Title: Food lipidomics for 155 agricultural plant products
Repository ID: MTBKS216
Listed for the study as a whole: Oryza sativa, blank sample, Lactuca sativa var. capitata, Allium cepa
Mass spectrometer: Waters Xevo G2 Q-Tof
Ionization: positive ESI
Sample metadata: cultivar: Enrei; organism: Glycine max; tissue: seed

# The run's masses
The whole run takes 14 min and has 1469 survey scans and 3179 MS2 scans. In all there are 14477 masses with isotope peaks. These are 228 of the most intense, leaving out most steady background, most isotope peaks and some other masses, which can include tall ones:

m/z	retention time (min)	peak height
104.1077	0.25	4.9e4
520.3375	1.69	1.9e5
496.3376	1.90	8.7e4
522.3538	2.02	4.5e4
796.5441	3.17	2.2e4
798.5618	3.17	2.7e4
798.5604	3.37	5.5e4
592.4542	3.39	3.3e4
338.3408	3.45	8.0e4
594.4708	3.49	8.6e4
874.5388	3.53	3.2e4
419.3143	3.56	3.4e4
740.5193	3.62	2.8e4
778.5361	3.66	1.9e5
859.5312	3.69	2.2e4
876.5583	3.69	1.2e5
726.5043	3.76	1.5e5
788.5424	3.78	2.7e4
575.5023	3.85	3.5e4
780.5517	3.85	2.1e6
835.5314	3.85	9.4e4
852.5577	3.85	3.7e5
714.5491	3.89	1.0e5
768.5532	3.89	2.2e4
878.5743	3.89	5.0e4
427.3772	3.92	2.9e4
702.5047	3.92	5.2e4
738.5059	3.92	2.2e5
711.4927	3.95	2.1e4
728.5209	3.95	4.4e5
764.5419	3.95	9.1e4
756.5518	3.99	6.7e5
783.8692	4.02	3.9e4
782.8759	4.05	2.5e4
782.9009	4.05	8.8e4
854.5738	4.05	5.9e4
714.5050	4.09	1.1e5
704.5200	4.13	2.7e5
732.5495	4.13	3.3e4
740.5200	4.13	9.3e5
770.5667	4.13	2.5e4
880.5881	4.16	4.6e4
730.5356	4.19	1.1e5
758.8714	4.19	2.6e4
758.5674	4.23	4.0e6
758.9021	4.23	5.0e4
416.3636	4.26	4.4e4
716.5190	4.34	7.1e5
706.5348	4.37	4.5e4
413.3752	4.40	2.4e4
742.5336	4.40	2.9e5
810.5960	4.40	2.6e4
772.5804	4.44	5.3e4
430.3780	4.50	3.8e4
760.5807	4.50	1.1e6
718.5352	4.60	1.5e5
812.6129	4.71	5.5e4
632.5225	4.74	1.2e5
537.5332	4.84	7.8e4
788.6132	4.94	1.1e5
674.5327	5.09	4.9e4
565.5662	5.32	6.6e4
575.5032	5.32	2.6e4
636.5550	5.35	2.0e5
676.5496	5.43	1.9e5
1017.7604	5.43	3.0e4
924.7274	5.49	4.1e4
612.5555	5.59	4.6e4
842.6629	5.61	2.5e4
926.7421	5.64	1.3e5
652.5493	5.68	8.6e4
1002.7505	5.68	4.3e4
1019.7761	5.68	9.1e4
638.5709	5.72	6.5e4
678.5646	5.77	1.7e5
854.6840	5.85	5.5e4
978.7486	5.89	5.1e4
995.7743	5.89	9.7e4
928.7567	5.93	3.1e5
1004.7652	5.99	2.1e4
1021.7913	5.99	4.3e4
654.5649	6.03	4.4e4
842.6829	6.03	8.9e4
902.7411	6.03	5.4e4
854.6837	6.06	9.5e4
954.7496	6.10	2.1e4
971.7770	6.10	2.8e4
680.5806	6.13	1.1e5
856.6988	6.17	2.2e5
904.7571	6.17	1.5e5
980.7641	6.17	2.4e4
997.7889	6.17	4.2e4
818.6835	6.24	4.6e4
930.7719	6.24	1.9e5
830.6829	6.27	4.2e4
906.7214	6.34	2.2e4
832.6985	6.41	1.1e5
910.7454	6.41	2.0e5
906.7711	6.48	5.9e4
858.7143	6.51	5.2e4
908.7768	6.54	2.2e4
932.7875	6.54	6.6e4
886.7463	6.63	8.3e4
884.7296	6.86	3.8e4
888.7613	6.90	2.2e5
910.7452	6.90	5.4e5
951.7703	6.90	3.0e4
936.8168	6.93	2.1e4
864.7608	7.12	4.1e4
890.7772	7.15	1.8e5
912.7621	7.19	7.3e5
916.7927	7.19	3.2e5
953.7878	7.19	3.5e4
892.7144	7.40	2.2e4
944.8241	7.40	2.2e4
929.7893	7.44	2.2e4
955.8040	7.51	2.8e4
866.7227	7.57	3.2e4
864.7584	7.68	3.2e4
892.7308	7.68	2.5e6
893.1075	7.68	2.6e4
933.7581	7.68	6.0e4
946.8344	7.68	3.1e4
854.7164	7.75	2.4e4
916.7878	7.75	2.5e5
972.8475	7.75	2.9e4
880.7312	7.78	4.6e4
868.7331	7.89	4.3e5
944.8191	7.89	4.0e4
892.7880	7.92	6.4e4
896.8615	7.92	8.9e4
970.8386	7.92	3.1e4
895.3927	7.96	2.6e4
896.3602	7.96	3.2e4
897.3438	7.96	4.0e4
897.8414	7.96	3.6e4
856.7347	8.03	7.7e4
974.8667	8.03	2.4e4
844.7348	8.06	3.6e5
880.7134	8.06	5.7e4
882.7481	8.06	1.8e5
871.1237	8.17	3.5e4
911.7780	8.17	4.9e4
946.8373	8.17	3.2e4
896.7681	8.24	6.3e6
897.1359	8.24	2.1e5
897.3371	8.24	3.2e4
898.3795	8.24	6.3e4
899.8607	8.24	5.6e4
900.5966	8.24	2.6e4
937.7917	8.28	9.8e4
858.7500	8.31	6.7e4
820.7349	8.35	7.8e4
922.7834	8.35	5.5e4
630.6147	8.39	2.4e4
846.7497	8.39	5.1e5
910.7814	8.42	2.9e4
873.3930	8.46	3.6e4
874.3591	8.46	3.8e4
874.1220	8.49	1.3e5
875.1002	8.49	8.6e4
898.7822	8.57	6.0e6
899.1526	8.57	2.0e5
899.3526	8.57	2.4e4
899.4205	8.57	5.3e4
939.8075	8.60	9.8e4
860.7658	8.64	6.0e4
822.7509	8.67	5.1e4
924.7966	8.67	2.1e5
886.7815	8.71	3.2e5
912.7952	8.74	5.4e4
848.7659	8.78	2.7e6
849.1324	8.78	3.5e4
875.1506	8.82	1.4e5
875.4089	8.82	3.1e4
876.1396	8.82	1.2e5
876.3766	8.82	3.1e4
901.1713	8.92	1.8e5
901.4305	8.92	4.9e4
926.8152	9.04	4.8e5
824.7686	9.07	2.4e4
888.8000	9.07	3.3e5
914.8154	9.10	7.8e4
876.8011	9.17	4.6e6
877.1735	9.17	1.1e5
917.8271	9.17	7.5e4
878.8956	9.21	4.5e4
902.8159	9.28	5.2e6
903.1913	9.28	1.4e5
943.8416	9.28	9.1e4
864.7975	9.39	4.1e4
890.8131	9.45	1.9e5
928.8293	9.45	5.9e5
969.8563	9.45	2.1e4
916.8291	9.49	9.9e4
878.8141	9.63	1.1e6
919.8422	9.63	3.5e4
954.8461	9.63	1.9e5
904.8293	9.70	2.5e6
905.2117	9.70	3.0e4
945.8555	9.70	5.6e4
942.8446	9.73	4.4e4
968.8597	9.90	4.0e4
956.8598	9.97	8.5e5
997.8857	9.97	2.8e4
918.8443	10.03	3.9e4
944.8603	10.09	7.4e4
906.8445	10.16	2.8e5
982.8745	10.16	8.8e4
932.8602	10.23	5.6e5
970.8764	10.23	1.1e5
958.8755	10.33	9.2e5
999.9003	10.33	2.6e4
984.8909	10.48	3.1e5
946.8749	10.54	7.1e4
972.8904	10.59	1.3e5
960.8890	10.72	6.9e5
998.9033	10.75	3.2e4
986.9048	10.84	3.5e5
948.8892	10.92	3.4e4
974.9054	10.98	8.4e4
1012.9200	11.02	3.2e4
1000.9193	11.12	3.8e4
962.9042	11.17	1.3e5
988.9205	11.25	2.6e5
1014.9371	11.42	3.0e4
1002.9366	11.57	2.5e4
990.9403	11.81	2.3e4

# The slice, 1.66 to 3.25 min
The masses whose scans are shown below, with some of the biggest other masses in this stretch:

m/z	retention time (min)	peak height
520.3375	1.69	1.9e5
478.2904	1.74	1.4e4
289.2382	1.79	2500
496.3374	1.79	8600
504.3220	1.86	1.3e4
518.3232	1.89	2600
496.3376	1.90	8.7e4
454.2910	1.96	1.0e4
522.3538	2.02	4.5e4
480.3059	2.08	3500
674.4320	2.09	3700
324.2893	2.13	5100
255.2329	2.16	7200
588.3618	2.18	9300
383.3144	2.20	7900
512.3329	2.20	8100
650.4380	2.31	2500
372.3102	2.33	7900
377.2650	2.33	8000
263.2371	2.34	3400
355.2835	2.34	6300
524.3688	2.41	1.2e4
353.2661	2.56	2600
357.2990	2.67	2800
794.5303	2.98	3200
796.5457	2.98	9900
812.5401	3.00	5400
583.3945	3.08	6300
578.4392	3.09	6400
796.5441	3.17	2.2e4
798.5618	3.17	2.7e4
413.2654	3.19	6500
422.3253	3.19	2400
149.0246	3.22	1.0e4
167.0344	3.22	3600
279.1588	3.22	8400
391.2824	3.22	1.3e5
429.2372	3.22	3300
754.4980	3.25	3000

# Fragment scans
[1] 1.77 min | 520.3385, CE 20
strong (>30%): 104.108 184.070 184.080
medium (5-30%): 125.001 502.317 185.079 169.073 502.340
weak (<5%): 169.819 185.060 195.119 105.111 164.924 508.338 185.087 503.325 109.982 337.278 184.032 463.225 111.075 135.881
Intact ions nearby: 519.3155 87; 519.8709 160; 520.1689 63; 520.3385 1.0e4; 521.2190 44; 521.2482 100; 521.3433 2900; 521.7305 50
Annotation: The ion is C26H51NO7P+. This scan alone may not settle the call.

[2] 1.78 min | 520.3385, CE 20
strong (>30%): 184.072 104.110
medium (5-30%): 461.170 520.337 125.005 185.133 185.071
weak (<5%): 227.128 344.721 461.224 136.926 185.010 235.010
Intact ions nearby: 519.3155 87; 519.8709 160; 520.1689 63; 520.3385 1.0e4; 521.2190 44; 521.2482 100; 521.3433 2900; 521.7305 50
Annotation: Likely formula C26H50NO7P ([M+H]+, ion C26H51NO7P+). Likely class: Glycerophospholipids. This scan alone may not settle the call.
Annotated peaks:
184.072 C5H15NO4P+
185.133 C14H17+
227.128 C12H19O4+
520.337 C26H51NO7P+ (precursor)

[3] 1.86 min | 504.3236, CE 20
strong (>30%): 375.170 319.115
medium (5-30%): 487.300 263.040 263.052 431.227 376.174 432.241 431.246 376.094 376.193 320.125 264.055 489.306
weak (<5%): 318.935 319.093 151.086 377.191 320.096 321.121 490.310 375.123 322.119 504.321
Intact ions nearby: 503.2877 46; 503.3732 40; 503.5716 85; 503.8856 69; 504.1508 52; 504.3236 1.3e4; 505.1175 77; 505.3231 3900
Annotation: Tentatively CC(C)(C)c1cc2c(c(C(C)(C)C)c1)OP(=O)(O)Oc1c(cc(C(C)(C)C)cc1C(C)(C)C)C2 (C29H43O4P, [M+NH4]+). This scan alone may not settle the call.
Annotated peaks:
375.170 C21H28O4P+
432.241 C25H37O4P+•
487.300 C29H44O4P+
504.321 C29H47NO4P+ (precursor)
Structure candidates for C29H43O4P [M+NH4]+, most likely first:
CC(C)(C)c1cc2c(c(C(C)(C)C)c1)OP(=O)(O)Oc1c(cc(C(C)(C)C)cc1C(C)(C)C)C2 0.57
none of these 0.43

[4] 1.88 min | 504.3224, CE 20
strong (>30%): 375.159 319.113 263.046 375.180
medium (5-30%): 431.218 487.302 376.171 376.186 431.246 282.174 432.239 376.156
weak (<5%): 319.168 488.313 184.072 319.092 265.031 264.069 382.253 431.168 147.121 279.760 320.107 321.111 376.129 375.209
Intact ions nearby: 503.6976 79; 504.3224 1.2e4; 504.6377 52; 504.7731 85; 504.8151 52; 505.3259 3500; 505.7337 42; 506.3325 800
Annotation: Best ion formula, uncertain: C29H47NO4P+. This scan alone may not settle the call.

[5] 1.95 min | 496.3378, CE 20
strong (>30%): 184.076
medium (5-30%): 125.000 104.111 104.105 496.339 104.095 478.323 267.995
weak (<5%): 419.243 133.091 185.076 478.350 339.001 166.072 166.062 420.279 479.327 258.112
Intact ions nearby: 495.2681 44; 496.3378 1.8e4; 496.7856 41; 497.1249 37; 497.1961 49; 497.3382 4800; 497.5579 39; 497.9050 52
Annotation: The ion is C24H51NO7P+. Likely class: Glycerophospholipids. This scan alone may not settle the call.
Annotated peaks:
125.000 C2H6O4P+
184.076 C12H10NO+
496.339 C24H51NO7P+ (precursor)

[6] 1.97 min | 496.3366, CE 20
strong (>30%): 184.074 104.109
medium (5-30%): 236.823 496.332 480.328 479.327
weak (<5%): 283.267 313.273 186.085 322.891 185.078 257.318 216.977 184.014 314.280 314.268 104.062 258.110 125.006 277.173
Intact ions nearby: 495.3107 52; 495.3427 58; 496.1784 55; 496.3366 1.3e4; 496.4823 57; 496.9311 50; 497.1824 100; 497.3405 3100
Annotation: The ion is C24H51NO7P+. Likely class: Glycerophospholipids. This scan alone may not settle the call.
Annotated peaks:
184.074 C5H15NO4P+

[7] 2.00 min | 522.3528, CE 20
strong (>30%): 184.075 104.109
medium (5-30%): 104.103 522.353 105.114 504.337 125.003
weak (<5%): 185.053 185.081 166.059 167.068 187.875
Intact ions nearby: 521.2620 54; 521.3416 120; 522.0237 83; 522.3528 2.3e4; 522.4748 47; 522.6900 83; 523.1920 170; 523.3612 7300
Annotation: The ion is C26H53NO7P+. Likely class: Glycerophospholipids. This scan alone may not settle the call.
Annotated peaks:
184.075 C12H10NO+
522.353 C26H53NO7P+ (precursor)

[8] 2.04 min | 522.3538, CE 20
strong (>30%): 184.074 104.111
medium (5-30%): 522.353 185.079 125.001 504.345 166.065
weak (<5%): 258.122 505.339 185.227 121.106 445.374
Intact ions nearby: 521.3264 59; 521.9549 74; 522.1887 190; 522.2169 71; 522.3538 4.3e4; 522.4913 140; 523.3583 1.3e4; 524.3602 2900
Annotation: The ion is C26H53NO7P+. Likely class: Glycerophospholipids. This scan alone may not settle the call.
Annotated peaks:
166.065 C12H8N+
184.074 C5H15NO4P+
504.345 C26H51NO6P+
522.353 C26H53NO7P+ (precursor)

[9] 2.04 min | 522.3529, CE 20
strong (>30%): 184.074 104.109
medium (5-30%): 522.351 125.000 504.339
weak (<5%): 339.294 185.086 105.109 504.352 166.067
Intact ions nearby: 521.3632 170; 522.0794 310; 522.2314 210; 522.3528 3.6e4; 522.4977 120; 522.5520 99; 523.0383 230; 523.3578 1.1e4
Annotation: The ion is C26H53NO7P+. Likely class: Glycerophospholipids. This scan alone may not settle the call.
Annotated peaks:
125.000 C2H6O4P+
184.074 C5H15NO4P+
522.351 C26H53NO7P+ (precursor)

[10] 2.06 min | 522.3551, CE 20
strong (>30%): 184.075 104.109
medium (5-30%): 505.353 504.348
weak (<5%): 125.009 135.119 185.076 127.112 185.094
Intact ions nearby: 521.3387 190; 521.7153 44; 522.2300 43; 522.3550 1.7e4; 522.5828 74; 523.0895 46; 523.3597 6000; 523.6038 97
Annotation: The ion is C26H53NO7P+. Likely class: Glycerophospholipids. This scan alone may not settle the call.
Annotated peaks:
504.348 C26H51NO6P+

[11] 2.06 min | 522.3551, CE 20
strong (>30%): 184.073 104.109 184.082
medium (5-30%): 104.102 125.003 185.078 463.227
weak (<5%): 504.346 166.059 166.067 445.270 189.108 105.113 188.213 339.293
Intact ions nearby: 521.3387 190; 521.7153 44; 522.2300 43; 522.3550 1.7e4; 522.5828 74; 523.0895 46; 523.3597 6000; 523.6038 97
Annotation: The ion is C26H53NO7P+.

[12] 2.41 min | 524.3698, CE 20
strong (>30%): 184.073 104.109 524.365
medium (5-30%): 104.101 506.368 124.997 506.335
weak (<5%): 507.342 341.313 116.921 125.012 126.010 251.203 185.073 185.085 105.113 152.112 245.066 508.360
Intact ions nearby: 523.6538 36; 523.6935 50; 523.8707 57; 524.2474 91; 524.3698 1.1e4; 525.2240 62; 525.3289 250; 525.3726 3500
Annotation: The ion is C26H55NO7P+. Likely class: Glycerophospholipids. This scan alone may not settle the call.
Annotated peaks:
184.073 C5H15NO4P+

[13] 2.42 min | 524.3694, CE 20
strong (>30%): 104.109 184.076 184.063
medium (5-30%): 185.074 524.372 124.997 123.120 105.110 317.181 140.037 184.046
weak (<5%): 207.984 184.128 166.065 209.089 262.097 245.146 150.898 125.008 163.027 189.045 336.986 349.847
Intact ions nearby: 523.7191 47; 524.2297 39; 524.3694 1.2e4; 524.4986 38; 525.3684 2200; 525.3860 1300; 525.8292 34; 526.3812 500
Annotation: The ion is C26H55NO7P+. This scan alone may not settle the call.

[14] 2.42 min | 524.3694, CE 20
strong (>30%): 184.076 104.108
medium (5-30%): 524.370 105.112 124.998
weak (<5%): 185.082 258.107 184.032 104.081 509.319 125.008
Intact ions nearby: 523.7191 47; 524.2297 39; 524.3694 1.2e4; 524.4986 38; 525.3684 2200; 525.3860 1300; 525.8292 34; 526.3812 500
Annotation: The ion is C26H55NO7P+. Likely class: Glycerophospholipids. This scan alone may not settle the call.
Annotated peaks:
184.076 C12H10NO+
524.370 C26H55NO7P+ (precursor)

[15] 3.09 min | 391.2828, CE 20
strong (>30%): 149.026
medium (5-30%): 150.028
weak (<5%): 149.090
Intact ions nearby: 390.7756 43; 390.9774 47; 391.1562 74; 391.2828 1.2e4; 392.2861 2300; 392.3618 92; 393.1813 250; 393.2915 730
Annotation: Best ion formula, uncertain: C24H39O4+. Some main peaks are unassigned, so the spectrum may be mixed.

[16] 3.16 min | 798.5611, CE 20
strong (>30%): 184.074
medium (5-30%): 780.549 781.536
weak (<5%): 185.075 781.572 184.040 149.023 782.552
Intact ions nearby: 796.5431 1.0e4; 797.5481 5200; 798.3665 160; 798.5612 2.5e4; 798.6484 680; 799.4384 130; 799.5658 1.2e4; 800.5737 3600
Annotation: Likely formula C44H80NO9P ([M+H]+, ion C44H81NO9P+). Likely class: Glycerophospholipids.
Annotated peaks:
184.074 C5H15NO4P+
780.549 C44H79NO8P+
781.536 C44H78O9P+

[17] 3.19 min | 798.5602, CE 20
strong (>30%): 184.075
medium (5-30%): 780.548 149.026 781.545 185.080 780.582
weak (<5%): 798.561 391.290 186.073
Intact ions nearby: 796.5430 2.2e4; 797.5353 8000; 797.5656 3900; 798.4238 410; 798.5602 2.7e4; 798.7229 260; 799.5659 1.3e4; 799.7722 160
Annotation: Likely formula C44H80NO9P ([M+H]+, ion C44H81NO9P+). Likely class: Glycerophospholipids.
Annotated peaks:
184.075 C12H10NO+
798.561 C44H81NO9P+ (precursor)

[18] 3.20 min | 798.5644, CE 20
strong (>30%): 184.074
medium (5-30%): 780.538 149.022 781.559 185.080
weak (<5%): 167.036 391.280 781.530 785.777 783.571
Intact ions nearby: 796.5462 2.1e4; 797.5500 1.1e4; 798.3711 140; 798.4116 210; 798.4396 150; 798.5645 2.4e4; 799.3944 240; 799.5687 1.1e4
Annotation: Likely formula C44H80NO9P ([M+H]+, ion C44H81NO9P+). Likely class: Glycerophospholipids. This scan alone may not settle the call.
Annotated peaks:
184.074 C5H15NO4P+
781.559 C44H80NO8P+•

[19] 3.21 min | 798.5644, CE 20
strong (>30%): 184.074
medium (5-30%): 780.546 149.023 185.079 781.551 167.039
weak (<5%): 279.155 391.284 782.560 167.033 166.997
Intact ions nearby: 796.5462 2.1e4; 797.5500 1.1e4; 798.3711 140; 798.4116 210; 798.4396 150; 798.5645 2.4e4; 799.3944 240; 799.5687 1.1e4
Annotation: Likely formula C44H80NO9P ([M+H]+, ion C44H81NO9P+). Likely class: Glycerophospholipids. This scan alone may not settle the call.
Annotated peaks:
149.023 C8H5O3+
184.074 C5H15NO4P+
391.284 C24H39O4+

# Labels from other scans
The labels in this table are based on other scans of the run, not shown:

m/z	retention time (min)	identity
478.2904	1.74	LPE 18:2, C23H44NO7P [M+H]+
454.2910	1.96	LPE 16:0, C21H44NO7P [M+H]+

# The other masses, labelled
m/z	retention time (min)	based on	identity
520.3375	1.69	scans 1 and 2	probably C26H50NO7P [M+H]+
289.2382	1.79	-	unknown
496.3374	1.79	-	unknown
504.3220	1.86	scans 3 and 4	tentatively CC(C)(C)c1cc2c(c(C(C)(C)C)c1)OP(=O)(O)Oc1c(cc(C(C)(C)C)cc1C(C)(C)C)C2, C29H43O4P [M+NH4]+, usually a lab contaminant
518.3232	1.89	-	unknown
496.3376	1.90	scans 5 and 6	probably C24H51NO7P+
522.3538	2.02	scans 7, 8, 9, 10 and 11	probably C26H53NO7P+
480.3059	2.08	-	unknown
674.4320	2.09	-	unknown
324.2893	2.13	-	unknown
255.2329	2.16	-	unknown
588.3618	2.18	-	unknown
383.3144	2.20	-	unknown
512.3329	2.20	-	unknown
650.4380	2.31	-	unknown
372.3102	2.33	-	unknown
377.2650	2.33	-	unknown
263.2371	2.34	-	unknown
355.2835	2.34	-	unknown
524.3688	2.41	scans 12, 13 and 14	probably C26H55NO7P+
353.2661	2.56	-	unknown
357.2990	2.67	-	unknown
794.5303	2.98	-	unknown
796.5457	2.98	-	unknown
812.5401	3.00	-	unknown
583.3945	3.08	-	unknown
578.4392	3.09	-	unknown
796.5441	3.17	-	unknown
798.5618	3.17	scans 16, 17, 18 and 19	probably C44H80NO9P [M+H]+
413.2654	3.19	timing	probably [M+Na]+ of the molecule that gives 391.2824 (tentatively C24H38O4)
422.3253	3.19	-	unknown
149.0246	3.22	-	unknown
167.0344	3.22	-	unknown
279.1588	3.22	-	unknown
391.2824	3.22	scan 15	tentatively C24H39O4+ (the spectrum may be mixed), which with 413.2654 and 429.2372 fits [M+H]+ of C24H38O4
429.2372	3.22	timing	probably [M+K]+ of the molecule that gives 391.2824 (tentatively C24H38O4)
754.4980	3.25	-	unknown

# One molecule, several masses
- At 3.22 min, 3 masses probably come from one molecule, C24H38O4: 391.2824 [M+H]+, 413.2654 [M+Na]+ and 429.2372 [M+K]+.